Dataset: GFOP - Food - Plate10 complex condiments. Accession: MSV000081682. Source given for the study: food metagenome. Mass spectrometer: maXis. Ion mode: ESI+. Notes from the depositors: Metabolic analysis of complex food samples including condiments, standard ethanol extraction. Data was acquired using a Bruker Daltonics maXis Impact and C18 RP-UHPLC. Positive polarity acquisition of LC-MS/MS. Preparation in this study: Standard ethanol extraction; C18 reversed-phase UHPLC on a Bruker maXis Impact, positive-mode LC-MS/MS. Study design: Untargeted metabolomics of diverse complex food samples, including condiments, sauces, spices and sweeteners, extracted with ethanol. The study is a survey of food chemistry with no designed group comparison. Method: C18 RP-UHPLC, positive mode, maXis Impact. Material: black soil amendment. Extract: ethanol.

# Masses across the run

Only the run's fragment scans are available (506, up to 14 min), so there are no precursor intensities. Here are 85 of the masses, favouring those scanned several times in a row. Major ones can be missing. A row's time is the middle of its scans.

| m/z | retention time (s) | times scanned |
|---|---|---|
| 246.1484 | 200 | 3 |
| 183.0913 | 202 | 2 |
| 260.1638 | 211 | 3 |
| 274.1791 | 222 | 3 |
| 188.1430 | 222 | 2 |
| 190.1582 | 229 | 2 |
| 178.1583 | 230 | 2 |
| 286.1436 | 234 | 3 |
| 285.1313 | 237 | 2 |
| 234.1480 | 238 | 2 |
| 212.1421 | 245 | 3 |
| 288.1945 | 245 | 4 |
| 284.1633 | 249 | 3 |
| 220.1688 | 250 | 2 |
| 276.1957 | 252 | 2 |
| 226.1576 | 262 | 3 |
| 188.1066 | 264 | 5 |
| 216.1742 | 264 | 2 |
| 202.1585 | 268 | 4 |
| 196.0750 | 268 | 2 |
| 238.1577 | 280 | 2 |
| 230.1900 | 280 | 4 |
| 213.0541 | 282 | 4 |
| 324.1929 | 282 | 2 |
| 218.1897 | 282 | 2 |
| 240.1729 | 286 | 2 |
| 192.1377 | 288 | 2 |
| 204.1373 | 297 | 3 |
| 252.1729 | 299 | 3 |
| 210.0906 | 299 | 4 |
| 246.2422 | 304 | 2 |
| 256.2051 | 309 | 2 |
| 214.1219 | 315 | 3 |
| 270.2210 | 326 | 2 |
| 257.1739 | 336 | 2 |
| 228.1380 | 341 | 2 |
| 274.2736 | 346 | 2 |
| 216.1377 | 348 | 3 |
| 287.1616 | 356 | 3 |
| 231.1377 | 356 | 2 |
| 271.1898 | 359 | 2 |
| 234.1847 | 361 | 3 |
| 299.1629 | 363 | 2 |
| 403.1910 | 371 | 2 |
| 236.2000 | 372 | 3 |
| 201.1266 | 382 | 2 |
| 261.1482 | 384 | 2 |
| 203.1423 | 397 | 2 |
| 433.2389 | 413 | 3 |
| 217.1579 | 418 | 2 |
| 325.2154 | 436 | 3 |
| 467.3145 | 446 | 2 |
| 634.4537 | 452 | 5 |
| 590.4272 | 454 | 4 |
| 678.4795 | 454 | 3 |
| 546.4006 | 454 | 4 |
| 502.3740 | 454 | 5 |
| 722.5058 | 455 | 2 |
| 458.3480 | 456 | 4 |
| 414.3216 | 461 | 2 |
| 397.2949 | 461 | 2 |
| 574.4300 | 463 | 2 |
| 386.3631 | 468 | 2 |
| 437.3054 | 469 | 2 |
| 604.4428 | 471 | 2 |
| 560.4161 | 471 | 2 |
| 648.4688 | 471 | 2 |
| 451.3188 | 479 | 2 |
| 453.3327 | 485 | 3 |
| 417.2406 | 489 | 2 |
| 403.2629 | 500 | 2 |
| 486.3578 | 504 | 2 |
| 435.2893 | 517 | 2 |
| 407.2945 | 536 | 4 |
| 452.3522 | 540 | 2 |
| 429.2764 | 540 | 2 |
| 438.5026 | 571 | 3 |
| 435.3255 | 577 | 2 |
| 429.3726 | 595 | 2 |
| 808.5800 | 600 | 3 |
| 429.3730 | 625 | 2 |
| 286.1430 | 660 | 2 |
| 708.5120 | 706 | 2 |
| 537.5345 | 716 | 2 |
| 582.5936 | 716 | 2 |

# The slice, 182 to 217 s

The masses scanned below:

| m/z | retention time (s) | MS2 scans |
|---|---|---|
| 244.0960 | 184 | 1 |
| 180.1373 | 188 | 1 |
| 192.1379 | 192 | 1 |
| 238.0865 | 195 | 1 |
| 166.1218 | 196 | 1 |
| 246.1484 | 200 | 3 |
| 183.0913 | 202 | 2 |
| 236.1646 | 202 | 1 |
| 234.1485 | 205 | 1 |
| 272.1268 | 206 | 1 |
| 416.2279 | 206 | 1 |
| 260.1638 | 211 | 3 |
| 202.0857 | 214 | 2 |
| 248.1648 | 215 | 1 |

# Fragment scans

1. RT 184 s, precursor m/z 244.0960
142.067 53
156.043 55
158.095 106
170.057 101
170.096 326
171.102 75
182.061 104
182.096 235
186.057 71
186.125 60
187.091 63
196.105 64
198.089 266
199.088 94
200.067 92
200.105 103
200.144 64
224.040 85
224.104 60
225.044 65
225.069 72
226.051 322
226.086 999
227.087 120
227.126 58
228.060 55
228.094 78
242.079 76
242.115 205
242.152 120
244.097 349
Best ion formula, uncertain: C14H14NO3+.
Assigned peaks: 244.097 = C14H14NO3+ precursor | 226.086 = C14H12NO2+ (loss of H2O) | 182.096 = C13H12N+ (loss of CH2O3) | 170.096 = C12H12N+ (loss of C2H2O3)

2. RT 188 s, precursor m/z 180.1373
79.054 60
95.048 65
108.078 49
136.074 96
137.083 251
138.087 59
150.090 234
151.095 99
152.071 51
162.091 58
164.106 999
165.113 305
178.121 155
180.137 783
Small ions: 79.054 C6H7+.

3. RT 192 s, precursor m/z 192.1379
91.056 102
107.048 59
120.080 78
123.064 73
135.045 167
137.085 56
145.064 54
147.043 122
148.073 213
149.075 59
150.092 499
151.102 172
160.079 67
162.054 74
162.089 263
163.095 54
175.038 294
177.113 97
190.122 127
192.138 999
Ion C12H18NO+, likely [M+H]+ of C12H17NO; structure open.

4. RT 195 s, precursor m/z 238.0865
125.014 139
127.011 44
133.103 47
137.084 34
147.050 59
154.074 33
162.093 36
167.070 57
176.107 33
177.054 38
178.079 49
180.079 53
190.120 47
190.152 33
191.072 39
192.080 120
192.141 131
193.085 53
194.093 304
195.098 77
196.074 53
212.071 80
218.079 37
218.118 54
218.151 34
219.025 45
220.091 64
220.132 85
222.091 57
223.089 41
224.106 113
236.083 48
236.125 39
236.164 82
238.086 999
Ion C15H12NO2+, likely [M+H]+ of C15H11NO2; structure open.

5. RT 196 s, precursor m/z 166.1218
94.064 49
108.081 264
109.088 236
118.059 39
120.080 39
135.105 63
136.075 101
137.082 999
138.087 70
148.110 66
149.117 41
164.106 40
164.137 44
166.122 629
Ion formula C10H16NO+; adduct and structure open.

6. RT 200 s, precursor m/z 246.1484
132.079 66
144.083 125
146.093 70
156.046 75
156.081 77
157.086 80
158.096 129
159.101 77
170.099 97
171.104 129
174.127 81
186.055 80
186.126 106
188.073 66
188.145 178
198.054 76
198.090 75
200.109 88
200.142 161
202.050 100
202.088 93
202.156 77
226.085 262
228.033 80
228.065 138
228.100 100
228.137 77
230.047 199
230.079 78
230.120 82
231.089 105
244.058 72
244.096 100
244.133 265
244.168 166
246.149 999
Neutral losses: H2O to 228.137, CH2O2 to 200.142. Small ions: 158.096 C11H12N+, 156.081 C11H10N+.

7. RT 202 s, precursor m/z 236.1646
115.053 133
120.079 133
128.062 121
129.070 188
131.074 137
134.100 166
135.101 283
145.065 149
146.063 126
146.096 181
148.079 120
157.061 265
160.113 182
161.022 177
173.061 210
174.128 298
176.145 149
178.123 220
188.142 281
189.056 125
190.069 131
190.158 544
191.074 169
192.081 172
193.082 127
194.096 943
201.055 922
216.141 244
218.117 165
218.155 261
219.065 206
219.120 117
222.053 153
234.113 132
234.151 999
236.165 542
Ion formula C14H22NO2+; adduct and structure open. Some main peaks are unassigned, so the spectrum may be mixed.

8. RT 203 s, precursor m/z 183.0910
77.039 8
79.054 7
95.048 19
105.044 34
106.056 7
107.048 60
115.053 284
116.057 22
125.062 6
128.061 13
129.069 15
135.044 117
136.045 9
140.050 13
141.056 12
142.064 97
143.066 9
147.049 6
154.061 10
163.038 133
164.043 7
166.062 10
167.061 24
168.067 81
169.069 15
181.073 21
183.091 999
Ion formula C12H11N2+; adduct and structure open.

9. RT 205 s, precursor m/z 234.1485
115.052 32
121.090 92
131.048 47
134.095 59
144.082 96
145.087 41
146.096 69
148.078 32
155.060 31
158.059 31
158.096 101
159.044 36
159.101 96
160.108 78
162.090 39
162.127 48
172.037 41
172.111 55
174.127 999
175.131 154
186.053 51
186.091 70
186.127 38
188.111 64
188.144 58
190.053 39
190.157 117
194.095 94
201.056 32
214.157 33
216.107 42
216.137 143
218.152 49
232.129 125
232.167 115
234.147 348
Ion formula C14H20NO2+; adduct and structure open.
Assigned peaks: 234.147 = C14H20NO2+ precursor | 216.137 = C14H18NO+ (loss of H2O) | 188.144 = C13H18N+ (loss of CH2O2) | 186.091 = C12H12NO+ | 174.127 = C12H16N+ (loss of C2H4O2) | 172.111 = C12H14N+ (loss of C2H6O2) | 162.127 = C11H16N+ (loss of C3H4O2) | 158.096 = C11H12N+ (loss of C3H8O2) | 146.096 = C10H12N+ (loss of C4H8O2) | 144.082 = C10H10N+ (loss of C4H10O2)

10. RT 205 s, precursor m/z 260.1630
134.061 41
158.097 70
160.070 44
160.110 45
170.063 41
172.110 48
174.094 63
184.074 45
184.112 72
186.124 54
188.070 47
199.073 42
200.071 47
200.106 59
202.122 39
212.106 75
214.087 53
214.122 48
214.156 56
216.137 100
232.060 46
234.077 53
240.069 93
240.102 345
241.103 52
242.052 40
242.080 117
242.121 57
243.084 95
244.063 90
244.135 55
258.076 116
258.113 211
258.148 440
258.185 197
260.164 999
Neutral losses: C2H6O to 214.122.

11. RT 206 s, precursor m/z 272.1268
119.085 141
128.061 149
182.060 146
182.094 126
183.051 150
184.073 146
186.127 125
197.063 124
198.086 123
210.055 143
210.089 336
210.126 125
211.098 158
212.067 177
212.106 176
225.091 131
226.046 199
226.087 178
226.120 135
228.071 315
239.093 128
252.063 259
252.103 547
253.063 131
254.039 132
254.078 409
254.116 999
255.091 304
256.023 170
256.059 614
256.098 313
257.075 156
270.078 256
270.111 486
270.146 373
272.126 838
Neutral losses: H2O to 254.116, CH2O2 to 226.120, C2H4O2 to 212.106, C3H2O3 to 186.127. Small ions: 119.085 C9H11+.

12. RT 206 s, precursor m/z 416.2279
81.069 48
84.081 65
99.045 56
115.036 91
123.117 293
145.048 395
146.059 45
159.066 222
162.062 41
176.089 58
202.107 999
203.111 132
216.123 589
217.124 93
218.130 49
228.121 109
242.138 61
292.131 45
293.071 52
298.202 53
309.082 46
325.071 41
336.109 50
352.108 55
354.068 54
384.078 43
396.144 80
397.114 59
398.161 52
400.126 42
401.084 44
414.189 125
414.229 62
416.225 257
Ion C20H34NO8+, likely [M+H]+ of C20H33NO8; structure open. This scan alone may not settle the call.
Ranked candidates for C20H33NO8 [M+H]+: COC(=O)CCC(=O)OC1CC(C)(C)N(CCOC(=O)CCC(=O)O)C(C)(C)C1 (in silico), p=17% | not listed, p=83%
Assigned peaks: 416.225 = C20H34NO8+ precursor | 298.202 = C16H28NO4+ | 242.138 = C12H20NO4+ | 216.123 = C10H18NO4+ | 202.107 = C9H16NO4+ | 159.066 = C7H11O4+ | 123.117 = C9H15+ | 84.081 = C5H10N+ | 81.069 = C6H9+

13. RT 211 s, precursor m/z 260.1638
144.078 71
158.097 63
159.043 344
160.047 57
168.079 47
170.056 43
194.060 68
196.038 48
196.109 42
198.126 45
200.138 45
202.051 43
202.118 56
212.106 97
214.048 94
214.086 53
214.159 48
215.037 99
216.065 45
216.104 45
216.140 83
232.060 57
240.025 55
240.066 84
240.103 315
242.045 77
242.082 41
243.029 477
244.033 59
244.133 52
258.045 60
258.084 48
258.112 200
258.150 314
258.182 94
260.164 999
Small ions: 158.097 C11H12N+.

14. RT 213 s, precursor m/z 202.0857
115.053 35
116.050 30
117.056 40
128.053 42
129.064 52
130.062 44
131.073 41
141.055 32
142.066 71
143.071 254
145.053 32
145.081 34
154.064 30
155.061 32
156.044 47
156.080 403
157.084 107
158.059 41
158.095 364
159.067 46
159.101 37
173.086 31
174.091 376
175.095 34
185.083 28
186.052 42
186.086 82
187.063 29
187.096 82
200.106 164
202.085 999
Ion C12H12NO2+, likely [M+H]+ of C12H11NO2; structure open.

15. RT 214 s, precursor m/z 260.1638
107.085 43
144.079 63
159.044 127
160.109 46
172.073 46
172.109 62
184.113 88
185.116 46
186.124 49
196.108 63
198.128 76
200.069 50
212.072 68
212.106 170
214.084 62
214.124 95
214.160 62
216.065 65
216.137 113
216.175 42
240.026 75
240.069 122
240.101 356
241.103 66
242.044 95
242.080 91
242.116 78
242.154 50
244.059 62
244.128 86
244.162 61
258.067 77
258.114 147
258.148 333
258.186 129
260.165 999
Best ion formula, uncertain: C16H22NO2+.

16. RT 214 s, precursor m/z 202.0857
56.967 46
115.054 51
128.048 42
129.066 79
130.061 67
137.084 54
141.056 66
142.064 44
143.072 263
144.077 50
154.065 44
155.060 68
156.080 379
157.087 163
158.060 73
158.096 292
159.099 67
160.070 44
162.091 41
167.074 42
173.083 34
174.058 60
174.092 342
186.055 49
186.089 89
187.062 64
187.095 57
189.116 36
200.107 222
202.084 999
Neutral losses: CO2 to 158.096, CH2O2 to 156.080, C2H4O2 to 142.064. Small ions: 158.096 C11H12N+, 157.087 C8H13O3+, 115.054 C9H7+.

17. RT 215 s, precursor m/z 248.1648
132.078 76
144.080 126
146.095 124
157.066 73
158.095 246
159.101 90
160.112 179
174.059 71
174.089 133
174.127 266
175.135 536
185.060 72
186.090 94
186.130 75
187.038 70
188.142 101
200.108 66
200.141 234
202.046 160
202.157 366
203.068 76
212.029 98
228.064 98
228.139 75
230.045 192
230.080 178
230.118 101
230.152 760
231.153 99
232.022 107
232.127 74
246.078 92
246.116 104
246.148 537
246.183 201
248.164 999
Ion formula C15H22NO2+; adduct and structure open.

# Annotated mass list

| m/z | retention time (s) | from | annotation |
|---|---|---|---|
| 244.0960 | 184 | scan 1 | tentatively C14H14NO3+ |
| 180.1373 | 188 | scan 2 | not assigned |
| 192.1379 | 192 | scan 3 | probably C12H17NO [M+H]+ |
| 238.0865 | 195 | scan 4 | probably C15H11NO2 [M+H]+ |
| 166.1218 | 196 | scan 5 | probably C10H16NO+ |
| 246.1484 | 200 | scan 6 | not assigned |
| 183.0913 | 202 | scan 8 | probably C12H11N2+ |
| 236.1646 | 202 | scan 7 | probably C14H22NO2+ (the spectrum may be mixed) |
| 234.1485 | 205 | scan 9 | C14H20NO2+ |
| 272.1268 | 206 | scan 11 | not assigned |
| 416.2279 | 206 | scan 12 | probably C20H33NO8 [M+H]+ |
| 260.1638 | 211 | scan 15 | tentatively C16H22NO2+ |
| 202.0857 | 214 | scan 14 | probably C12H11NO2 [M+H]+ |
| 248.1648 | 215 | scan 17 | probably C15H22NO2+ |